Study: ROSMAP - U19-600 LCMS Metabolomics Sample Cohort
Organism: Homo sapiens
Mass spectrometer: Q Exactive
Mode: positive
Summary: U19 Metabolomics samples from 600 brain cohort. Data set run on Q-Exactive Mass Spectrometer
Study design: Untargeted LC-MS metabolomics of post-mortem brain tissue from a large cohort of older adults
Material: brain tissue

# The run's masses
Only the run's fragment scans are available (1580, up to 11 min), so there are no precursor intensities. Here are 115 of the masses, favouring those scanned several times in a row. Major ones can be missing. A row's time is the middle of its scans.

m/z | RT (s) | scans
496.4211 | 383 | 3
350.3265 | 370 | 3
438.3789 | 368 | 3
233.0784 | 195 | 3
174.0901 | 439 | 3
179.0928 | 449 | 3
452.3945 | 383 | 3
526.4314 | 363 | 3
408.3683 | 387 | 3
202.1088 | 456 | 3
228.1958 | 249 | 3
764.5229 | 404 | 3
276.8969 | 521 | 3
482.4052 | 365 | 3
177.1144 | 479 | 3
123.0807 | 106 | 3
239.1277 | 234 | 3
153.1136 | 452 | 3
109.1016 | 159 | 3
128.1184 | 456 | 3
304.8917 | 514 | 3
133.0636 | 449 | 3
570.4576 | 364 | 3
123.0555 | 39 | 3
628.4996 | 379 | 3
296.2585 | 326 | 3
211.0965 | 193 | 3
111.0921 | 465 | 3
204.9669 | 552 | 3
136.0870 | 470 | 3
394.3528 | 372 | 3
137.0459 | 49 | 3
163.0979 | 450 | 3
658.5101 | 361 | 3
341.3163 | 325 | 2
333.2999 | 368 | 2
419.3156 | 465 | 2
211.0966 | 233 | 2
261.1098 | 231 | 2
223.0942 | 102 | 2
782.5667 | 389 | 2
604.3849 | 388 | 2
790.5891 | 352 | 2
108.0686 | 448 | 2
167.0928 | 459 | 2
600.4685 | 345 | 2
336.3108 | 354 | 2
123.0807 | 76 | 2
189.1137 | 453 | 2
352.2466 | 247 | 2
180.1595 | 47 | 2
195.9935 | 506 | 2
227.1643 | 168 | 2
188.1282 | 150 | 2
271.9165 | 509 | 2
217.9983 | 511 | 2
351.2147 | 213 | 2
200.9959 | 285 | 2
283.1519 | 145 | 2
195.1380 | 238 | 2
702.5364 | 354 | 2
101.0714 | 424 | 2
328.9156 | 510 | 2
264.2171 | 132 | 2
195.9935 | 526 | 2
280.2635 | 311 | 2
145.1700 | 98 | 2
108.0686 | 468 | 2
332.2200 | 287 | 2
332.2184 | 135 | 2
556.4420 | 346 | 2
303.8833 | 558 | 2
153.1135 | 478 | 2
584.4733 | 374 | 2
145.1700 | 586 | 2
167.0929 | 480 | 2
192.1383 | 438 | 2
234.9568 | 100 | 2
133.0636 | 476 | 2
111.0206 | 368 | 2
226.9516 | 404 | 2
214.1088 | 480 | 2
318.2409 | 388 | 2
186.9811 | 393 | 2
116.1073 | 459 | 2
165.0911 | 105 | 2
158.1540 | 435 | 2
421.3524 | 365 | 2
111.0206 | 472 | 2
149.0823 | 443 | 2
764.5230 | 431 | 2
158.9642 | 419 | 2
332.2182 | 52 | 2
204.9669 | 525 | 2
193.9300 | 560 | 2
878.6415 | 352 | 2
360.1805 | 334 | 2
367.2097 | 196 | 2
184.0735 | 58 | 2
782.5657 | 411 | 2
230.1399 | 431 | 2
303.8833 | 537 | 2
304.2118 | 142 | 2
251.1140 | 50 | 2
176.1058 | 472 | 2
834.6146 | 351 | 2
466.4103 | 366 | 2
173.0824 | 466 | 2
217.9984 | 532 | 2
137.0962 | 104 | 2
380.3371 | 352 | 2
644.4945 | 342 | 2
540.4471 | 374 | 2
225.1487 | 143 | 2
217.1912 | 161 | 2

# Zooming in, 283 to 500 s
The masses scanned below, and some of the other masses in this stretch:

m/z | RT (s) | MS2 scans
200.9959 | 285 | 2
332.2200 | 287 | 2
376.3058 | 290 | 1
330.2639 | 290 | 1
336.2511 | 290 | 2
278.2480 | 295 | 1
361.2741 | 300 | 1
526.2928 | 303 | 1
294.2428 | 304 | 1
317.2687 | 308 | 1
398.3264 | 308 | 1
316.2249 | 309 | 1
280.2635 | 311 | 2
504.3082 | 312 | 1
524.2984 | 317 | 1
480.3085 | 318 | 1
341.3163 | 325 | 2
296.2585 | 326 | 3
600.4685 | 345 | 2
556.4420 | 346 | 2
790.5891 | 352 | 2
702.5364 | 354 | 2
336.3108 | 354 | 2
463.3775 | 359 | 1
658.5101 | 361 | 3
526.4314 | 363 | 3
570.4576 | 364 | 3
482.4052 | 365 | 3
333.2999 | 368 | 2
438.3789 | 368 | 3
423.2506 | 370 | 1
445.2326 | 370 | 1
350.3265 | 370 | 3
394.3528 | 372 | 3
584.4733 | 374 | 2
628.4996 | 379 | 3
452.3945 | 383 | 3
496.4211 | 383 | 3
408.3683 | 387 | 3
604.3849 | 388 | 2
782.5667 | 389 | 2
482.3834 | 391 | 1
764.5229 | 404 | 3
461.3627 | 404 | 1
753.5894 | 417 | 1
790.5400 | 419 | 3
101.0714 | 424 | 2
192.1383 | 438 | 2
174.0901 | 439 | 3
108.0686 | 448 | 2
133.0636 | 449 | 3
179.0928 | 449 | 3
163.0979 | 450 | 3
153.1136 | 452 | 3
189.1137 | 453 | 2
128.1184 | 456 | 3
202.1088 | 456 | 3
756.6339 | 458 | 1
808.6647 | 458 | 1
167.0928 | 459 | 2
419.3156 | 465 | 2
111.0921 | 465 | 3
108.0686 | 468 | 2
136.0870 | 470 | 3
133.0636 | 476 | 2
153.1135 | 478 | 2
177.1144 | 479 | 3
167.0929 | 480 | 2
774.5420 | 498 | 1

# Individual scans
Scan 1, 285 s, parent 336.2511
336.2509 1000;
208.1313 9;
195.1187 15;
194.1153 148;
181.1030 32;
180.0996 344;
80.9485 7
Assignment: Tentative composition C18H35NNaO3+. This scan alone may not settle the call. (p = 0.73).
Peak assignments: 180.0996 C8H15NNaO2+; 194.1153 C9H17NNaO2+; 336.2509 precursor
Structure candidates for C18H35NO3 [M+Na]+, most likely first: N-palmitoylglycine, CCCCCCCCCCCCCCCC(=O)NCC(=O)O 0.33; 9-(nonanoylamino)nonanoic Acid, CCCCCCCCC(=O)NCCCCCCCCC(=O)O 0.04; none of these 0.63

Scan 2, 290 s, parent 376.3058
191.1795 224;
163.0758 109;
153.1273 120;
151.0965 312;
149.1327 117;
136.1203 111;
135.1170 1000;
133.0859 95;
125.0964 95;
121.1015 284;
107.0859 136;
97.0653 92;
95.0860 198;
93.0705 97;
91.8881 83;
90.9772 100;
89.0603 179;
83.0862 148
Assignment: C20H42NO5+; most likely C20H38O5 as [M+NH4]+. No structure assigned. (p = 0.86).
Peak assignments: 83.0862 C6H11+; 93.0705 C7H9+; 95.0860 C7H11+; 97.0653 C6H9O+; 107.0859 C8H11+; 121.1015 C9H13+; 125.0964 C8H13O+; 135.1170 C10H15+; 149.1327 C11H17+; 151.0965 C6H15O4+; 153.1273 C10H17O+; 163.0758 C10H11O2+; 191.1795 C14H23+

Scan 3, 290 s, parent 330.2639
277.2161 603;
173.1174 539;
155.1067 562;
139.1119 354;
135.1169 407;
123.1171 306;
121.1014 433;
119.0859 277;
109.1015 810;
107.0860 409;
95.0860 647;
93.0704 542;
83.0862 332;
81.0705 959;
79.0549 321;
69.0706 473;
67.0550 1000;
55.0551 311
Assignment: C18H36NO4+; most likely C18H32O4 as [M+NH4]+. No structure assigned. (p = 0.99).
Peak assignments: 55.0551 C4H7+; 67.0550 C5H7+; 69.0706 C5H9+; 79.0549 C6H7+; 81.0705 C6H9+; 83.0862 C6H11+; 93.0704 C7H9+; 95.0860 C7H11+; 107.0860 C8H11+; 109.1015 C8H13+; 119.0859 C9H11+; 121.1014 C9H13+; 123.1171 C9H15+; 135.1169 C10H15+; 139.1119 C9H15O+; 155.1067 C9H15O2+; 173.1174 C9H17O3+

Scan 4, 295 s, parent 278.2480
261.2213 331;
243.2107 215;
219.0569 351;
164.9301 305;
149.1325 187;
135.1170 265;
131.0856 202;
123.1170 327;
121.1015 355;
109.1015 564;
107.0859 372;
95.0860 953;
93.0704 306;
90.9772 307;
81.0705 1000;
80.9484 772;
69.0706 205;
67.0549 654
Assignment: Composition C18H32NO+; not identified further. (p = 0.96).
Peak assignments: 67.0549 C5H7+; 69.0706 C5H9+; 81.0705 C6H9+; 93.0704 C7H9+; 95.0860 C7H11+; 107.0859 C8H11+; 109.1015 C8H13+; 121.1015 C9H13+; 123.1170 C9H15+; 131.0856 C10H11+; 135.1170 C10H15+; 149.1325 C11H17+; 243.2107 C18H27+ (loss of H2O + NH3); 261.2213 C18H29O+ (loss of NH3)

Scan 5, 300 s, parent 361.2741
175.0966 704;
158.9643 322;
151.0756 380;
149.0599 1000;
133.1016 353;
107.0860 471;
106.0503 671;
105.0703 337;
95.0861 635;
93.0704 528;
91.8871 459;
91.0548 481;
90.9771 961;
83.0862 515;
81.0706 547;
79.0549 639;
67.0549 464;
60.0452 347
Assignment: Composition C23H37O3+; not identified further. (p = 0.99).
Peak assignments: 67.0549 C5H7+; 79.0549 C6H7+; 81.0706 C6H9+; 83.0862 C6H11+; 91.0548 C7H7+; 93.0704 C7H9+; 95.0861 C7H11+; 105.0703 C8H9+; 107.0860 C8H11+; 133.1016 C10H13+; 149.0599 C9H9O2+; 151.0756 C9H11O2+

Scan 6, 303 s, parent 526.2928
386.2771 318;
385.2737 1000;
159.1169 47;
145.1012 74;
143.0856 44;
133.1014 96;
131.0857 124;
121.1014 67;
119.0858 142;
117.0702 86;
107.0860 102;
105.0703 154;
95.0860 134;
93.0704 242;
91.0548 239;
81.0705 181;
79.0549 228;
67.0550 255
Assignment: [M+H]+ of LPE 22:6, C27H44NO7P (rule-based lipid annotation).
Peak assignments: 67.0550 C5H7+; 79.0549 C6H7+; 81.0705 C6H9+; 91.0548 C7H7+; 93.0704 C7H9+; 95.0860 C7H11+; 105.0703 C8H9+; 107.0860 C8H11+; 117.0702 C9H9+; 119.0858 C9H11+; 121.1014 C9H13+; 131.0857 C10H11+; 133.1014 C10H13+; 143.0856 C11H11+; 145.1012 C11H13+; 159.1169 C12H15+

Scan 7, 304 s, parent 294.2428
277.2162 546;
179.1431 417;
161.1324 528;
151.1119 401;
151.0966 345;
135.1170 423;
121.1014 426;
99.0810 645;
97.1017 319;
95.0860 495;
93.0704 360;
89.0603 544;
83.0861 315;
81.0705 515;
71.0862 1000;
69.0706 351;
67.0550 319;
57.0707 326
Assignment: Composition C18H32NO2+; not identified further. (p = 1.00).
Peak assignments: 57.0707 C4H9+; 67.0550 C5H7+; 69.0706 C5H9+; 71.0862 C5H11+; 81.0705 C6H9+; 83.0861 C6H11+; 93.0704 C7H9+; 95.0860 C7H11+; 97.1017 C7H13+; 99.0810 C6H11O+; 121.1014 C9H13+; 135.1170 C10H15+; 151.1119 C10H15O+; 161.1324 C12H17+; 179.1431 C12H19O+; 277.2162 C18H29O2+ (loss of NH3)

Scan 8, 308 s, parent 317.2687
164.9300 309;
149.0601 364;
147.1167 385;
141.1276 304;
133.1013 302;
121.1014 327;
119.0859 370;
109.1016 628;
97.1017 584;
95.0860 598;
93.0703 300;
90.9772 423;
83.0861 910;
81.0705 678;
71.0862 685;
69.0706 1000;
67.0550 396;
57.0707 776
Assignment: Composition C18H37O4+; not identified further. (p = 1.00). Class: Fatty Acyls.
Peak assignments: 57.0707 C4H9+; 67.0550 C5H7+; 69.0706 C5H9+; 71.0862 C5H11+; 81.0705 C6H9+; 83.0861 C6H11+; 93.0703 C7H9+; 95.0860 C7H11+; 97.1017 C7H13+; 109.1016 C8H13+; 119.0859 C9H11+; 121.1014 C9H13+; 133.1013 C10H13+; 141.1276 C9H17O+; 147.1167 C11H15+

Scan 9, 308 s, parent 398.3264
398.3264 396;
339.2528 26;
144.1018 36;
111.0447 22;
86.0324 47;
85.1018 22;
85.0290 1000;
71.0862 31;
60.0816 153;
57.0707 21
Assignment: Fragments are those of a acylcarnitine. Mass fits CAR 16:1, C23H43NO4, as [M+H]+.
Peak assignments: 60.0816 C3H10N+; 85.0290 C4H5O2+; 398.3264 precursor

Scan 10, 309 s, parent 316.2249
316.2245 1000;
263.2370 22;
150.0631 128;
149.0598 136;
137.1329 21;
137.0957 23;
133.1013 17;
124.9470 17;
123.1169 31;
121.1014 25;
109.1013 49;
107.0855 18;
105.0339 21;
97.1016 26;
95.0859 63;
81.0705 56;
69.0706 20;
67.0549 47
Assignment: Composition C18H31NNaO2+; not identified further. Another ion of the same compound would help confirm this. (p = 0.98).
Peak assignments: 67.0549 C5H7+; 69.0706 C5H9+; 81.0705 C6H9+; 95.0859 C7H11+; 97.1016 C7H13+; 105.0339 C7H5O+; 107.0855 C8H11+; 109.1013 C8H13+; 121.1014 C9H13+; 123.1169 C9H15+; 133.1013 C10H13+; 137.0957 C9H13O+; 137.1329 C10H17+; 149.0598 C9H9O2+; 263.2370 C18H31O+ (loss of NNaO); 316.2245 precursor

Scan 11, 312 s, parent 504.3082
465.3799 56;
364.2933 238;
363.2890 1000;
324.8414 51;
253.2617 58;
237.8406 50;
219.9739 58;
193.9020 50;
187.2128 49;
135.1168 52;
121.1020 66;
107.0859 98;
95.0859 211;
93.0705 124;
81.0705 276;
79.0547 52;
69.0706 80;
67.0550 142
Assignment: lysophosphatidylethanolamine; LPE 20:3; C25H46NO7P; [M+H]+.
Peak assignments: 67.0550 C5H7+; 69.0706 C5H9+; 79.0547 C6H7+; 81.0705 C6H9+; 93.0705 C7H9+; 95.0859 C7H11+; 107.0859 C8H11+; 121.1020 C9H13+; 135.1168 C10H15+

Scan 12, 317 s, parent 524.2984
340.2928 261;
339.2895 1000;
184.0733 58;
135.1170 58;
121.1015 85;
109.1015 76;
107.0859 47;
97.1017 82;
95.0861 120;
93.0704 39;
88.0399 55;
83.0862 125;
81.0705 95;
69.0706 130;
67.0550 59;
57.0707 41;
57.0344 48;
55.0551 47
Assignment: Composition C24H47NO9P+; not identified further. (p = 1.00). Class: Glycerophospholipids.
Peak assignments: 55.0551 C4H7+; 57.0344 C3H5O+; 57.0707 C4H9+; 67.0550 C5H7+; 69.0706 C5H9+; 81.0705 C6H9+; 83.0862 C6H11+; 88.0399 C3H6NO2+; 95.0861 C7H11+; 97.1017 C7H13+; 107.0859 C8H11+; 109.1015 C8H13+; 121.1015 C9H13+; 135.1170 C10H15+; 184.0733 C5H15NO4P+; 339.2895 C21H39O3+

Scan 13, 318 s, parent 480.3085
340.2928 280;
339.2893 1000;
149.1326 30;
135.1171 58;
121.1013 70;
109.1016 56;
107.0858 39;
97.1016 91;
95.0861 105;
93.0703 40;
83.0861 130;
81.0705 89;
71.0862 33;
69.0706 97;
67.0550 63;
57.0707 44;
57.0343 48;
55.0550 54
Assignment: Fragments are those of a lysophosphatidylethanolamine. Mass fits LPE 18:1, C23H46NO7P, as [M+H]+.
Peak assignments: 55.0550 C4H7+; 57.0343 C3H5O+; 57.0707 C4H9+; 67.0550 C5H7+; 69.0706 C5H9+; 81.0705 C6H9+; 83.0861 C6H11+; 95.0861 C7H11+; 97.1016 C7H13+; 109.1016 C8H13+; 121.1013 C9H13+; 135.1171 C10H15+

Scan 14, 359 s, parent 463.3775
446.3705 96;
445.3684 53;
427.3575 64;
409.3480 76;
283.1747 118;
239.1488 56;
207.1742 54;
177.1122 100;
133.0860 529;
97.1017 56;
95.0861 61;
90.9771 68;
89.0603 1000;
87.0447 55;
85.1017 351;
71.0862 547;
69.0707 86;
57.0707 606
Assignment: Composition C29H51O4+; not identified further. (p = 0.99).
Peak assignments: 57.0707 C4H9+; 69.0707 C5H9+; 71.0862 C5H11+; 85.1017 C6H13+; 87.0447 C4H7O2+; 95.0861 C7H11+; 97.1017 C7H13+; 207.1742 C14H23O+; 409.3480 C29H45O+ (loss of 3 H2O); 427.3575 C29H47O2+ (loss of 2 H2O); 445.3684 C29H49O3+ (loss of H2O)

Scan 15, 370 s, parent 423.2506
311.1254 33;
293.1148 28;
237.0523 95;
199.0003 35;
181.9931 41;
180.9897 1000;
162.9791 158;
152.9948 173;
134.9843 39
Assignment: Tentatively dibutyl 2-dibutoxyphosphorylbutanedioate, CCCCOC(=O)CC(C(=O)OCCCC)P(=O)(OCCCC)OCCCC (C20H39O7P, [M+H]+). (p = 0.63). Class: Organic phosphonic acids and derivatives.
Peak assignments: 152.9948 C3H6O5P+; 162.9791 C4H4O5P+; 180.9897 C4H6O6P+; 237.0523 C8H14O6P+
Structure candidates for C20H39O7P [M+H]+, most likely first: dibutyl 2-dibutoxyphosphorylbutanedioate, CCCCOC(=O)CC(C(=O)OCCCC)P(=O)(OCCCC)OCCCC 0.63; none of these 0.37

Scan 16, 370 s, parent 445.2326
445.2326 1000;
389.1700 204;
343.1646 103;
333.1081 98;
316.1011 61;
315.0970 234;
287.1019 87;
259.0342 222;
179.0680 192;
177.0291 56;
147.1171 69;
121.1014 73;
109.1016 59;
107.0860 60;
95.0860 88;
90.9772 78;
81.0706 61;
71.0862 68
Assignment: Comes out with scan 15, and together they fit one molecule, C20H39O7P, as [M+H]+ there and [M+Na]+ here. So this ion is probably C20H39NaO7P+.
Peak assignments: 71.0862 C5H11+; 81.0706 C6H9+; 95.0860 C7H11+; 107.0860 C8H11+; 109.1016 C8H13+; 121.1014 C9H13+; 147.1171 C11H15+; 177.0291 C4H11NaO4P+; 179.0680 C8H12NaO3+; 259.0342 C8H13NaO6P+; 287.1019 C11H21NaO5P+; 315.0970 C12H21NaO6P+; 333.1081 C12H23NaO7P+; 343.1646 C15H29NaO5P+; 445.2326 precursor
Structure candidates for C20H39O7P [M+Na]+, most likely first: dibutyl 2-dibutoxyphosphorylbutanedioate, CCCCOC(=O)CC(C(=O)OCCCC)P(=O)(OCCCC)OCCCC 0.53; CC(C)COC(=O)CC(C(=O)OCC(C)C)P(=O)(OCC(C)C)OCC(C)C (in silico) 0.04; none of these 0.43

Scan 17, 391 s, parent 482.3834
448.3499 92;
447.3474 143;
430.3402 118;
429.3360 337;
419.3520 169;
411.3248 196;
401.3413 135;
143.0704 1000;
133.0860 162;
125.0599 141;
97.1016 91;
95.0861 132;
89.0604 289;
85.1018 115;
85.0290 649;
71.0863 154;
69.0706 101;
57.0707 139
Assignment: [M+H]+ of CAR 21:2;O, C28H51NO5 (rule-based lipid annotation).
Peak assignments: 57.0707 C4H9+; 69.0706 C5H9+; 71.0863 C5H11+; 85.0290 C4H5O2+; 85.1018 C6H13+; 95.0861 C7H11+; 97.1016 C7H13+; 125.0599 C7H9O2+; 143.0704 C7H11O3+; 447.3474 C28H47O4+ (loss of H2O + NH3)

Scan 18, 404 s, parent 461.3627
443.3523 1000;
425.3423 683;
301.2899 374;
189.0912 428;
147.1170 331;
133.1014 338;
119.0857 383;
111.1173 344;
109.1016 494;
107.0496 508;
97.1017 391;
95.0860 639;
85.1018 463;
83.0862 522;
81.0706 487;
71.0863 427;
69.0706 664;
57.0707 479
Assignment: Composition C29H49O4+; not identified further. (p = 1.00). Class: Steroids and steroid derivatives.
Peak assignments: 57.0707 C4H9+; 69.0706 C5H9+; 71.0863 C5H11+; 81.0706 C6H9+; 83.0862 C6H11+; 85.1018 C6H13+; 95.0860 C7H11+; 97.1017 C7H13+; 107.0496 C7H7O+; 109.1016 C8H13+; 111.1173 C8H15+; 119.0857 C9H11+; 133.1014 C10H13+; 147.1170 C11H15+; 189.0912 C12H13O2+; 301.2899 C22H37+; 425.3423 C29H45O2+ (loss of 2 H2O); 443.3523 C29H47O3+ (loss of H2O)

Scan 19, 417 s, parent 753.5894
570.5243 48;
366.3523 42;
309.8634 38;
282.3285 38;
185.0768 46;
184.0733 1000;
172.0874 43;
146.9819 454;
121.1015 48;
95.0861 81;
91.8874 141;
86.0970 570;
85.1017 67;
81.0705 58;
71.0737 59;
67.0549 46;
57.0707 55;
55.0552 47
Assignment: Composition C41H83N2NaO6P+; not identified further. (p = 0.91). Class: Sphingolipids.
Peak assignments: 55.0552 C4H7+; 57.0707 C4H9+; 67.0549 C5H7+; 81.0705 C6H9+; 85.1017 C6H13+; 86.0970 C5H12N+; 95.0861 C7H11+; 121.1015 C9H13+; 146.9819 C2H5NaO4P+; 570.5243 C36H69NNaO2+

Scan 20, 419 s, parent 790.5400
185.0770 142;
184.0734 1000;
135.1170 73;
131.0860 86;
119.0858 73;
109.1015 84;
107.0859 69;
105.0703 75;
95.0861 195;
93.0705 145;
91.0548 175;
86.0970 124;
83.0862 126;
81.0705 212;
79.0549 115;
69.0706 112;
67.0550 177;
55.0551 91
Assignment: Composition C45H77NO8P+; not identified further. (p = 1.00). Class: Glycerophospholipids.
Peak assignments: 55.0551 C4H7+; 67.0550 C5H7+; 69.0706 C5H9+; 79.0549 C6H7+; 81.0705 C6H9+; 83.0862 C6H11+; 86.0970 C5H12N+; 91.0548 C7H7+; 93.0705 C7H9+; 95.0861 C7H11+; 105.0703 C8H9+; 107.0859 C8H11+; 109.1015 C8H13+; 119.0858 C9H11+; 131.0860 C10H11+; 135.1170 C10H15+; 184.0734 C5H15NO4P+

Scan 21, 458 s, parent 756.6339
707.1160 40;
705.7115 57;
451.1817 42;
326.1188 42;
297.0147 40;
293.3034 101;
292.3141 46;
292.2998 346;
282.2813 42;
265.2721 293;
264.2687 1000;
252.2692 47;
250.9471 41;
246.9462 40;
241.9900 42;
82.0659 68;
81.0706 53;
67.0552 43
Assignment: Level 3: HexCer 38:1;O2 | C44H85NO8 | [M+H]+.
Peak assignments: 67.0552 C5H7+; 81.0706 C6H9+; 82.0659 C5H8N+; 252.2692 C17H34N+; 264.2687 C18H34N+; 292.2998 C20H38N+

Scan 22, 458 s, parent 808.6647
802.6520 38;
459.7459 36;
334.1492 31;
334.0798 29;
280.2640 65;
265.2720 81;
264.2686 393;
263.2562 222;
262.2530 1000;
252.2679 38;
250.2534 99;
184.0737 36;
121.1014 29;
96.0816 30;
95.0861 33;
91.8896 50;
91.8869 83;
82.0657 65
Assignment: Lipid: HexCer 42:3;O2 (C48H89NO8, [M+H]+).
Peak assignments: 82.0657 C5H8N+; 250.2534 C17H32N+; 262.2530 C18H32N+; 264.2686 C18H34N+; 280.2640 C18H34NO+

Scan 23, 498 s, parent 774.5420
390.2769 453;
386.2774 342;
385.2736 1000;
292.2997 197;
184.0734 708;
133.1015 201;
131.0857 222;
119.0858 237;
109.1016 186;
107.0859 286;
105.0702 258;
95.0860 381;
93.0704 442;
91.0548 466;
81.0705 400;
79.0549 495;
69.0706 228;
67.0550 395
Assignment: Composition C45H77NO7P+; not identified further. (p = 0.94). Class: Glycerophospholipids.
Peak assignments: 67.0550 C5H7+; 69.0706 C5H9+; 79.0549 C6H7+; 81.0705 C6H9+; 91.0548 C7H7+; 93.0704 C7H9+; 95.0860 C7H11+; 105.0702 C8H9+; 107.0859 C8H11+; 109.1016 C8H13+; 119.0858 C9H11+; 131.0857 C10H11+; 133.1015 C10H13+; 184.0734 C5H15NO4P+; 385.2736 C18H42O6P+; 390.2769 C20H41NO4P+

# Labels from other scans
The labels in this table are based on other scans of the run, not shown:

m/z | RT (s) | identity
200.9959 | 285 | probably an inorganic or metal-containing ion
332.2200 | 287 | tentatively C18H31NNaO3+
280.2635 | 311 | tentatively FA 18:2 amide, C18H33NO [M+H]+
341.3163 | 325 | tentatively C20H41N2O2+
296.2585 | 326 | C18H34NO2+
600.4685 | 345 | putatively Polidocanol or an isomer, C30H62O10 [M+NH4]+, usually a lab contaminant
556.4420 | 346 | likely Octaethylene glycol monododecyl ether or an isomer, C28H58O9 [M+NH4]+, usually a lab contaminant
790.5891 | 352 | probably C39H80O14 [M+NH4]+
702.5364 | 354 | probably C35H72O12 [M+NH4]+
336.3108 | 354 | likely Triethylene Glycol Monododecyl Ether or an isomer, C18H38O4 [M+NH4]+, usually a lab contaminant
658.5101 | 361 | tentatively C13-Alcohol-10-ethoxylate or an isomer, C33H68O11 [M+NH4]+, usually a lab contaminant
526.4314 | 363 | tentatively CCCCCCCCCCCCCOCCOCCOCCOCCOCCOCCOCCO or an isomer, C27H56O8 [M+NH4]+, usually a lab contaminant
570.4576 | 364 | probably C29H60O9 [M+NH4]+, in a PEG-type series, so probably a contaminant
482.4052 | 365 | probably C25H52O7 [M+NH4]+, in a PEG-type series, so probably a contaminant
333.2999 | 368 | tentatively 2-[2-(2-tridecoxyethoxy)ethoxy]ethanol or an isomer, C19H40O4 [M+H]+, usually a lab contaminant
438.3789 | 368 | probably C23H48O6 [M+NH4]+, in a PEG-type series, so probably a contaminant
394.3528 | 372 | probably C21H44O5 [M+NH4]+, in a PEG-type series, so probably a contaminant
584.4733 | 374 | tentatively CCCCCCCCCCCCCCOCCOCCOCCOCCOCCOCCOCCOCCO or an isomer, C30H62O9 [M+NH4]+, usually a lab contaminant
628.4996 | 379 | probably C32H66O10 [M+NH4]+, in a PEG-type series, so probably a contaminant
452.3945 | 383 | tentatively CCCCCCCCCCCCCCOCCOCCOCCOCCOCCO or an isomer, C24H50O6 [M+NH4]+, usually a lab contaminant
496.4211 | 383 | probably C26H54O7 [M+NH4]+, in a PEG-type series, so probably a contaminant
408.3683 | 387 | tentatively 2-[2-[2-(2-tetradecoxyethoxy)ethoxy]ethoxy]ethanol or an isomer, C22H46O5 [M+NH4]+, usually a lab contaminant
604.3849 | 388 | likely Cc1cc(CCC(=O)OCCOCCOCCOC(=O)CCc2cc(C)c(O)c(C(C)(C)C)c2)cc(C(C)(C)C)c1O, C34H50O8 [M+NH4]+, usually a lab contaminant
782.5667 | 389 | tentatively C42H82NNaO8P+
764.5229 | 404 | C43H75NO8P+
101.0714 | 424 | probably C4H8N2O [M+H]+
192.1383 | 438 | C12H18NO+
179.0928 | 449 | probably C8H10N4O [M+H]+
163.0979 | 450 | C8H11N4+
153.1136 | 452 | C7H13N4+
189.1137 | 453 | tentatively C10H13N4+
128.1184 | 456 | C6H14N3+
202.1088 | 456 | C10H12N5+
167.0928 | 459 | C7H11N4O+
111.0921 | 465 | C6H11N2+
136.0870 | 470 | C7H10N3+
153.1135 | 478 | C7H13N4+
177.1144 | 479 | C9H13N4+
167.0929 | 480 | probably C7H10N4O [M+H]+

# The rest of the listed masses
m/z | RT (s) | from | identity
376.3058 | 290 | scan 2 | probably C20H38O5 [M+NH4]+
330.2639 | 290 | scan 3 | probably C18H32O4 [M+NH4]+
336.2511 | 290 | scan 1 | tentatively C18H35NNaO3+
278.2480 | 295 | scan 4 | C18H32NO+
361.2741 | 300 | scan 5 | C23H37O3+
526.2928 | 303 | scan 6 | LPE 22:6, C27H44NO7P [M+H]+
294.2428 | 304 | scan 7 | C18H32NO2+
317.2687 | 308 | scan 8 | C18H37O4+
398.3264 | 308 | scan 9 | CAR 16:1, C23H43NO4 [M+H]+
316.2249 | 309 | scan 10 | probably C18H31NNaO2+
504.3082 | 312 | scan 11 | LPE 20:3, C25H46NO7P [M+H]+
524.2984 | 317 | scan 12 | C24H47NO9P+
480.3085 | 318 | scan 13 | LPE 18:1, C23H46NO7P [M+H]+
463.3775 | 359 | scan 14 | C29H51O4+
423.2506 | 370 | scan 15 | tentatively dibutyl 2-dibutoxyphosphorylbutanedioate, C20H39O7P [M+H]+, usually a lab contaminant
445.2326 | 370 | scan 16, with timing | probably [M+Na]+ of the molecule that gives 423.2506 (tentatively dibutyl 2-dibutoxyphosphorylbutanedioate), usually a lab contaminant
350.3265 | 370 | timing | probably [M+NH4]+ of the molecule that gives 333.2999 (tentatively 2-[2-(2-tridecoxyethoxy)ethoxy]ethanol or an isomer), usually a lab contaminant
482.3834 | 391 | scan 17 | CAR 21:2;O, C28H51NO5 [M+H]+
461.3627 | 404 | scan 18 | C29H49O4+
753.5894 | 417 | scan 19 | C41H83N2NaO6P+
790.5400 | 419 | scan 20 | C45H77NO8P+
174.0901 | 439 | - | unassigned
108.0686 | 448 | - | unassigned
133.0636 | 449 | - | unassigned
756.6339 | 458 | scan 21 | HexCer 38:1;O2, C44H85NO8 [M+H]+
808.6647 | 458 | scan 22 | HexCer 42:3;O2, C48H89NO8 [M+H]+
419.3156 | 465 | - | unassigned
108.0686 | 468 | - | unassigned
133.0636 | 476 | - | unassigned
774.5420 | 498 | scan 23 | C45H77NO7P+

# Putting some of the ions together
- At 368 s, 2 masses probably come from one molecule, tentatively 2-[2-(2-tridecoxyethoxy)ethoxy]ethanol or an isomer (C19H40O4), usually a lab contaminant: 333.2999 [M+H]+ and 350.3265 [M+NH4]+.
- At 370 s, 2 masses probably come from one molecule, tentatively dibutyl 2-dibutoxyphosphorylbutanedioate (C20H39O7P), usually a lab contaminant: 423.2506 [M+H]+ and 445.2326 [M+Na]+.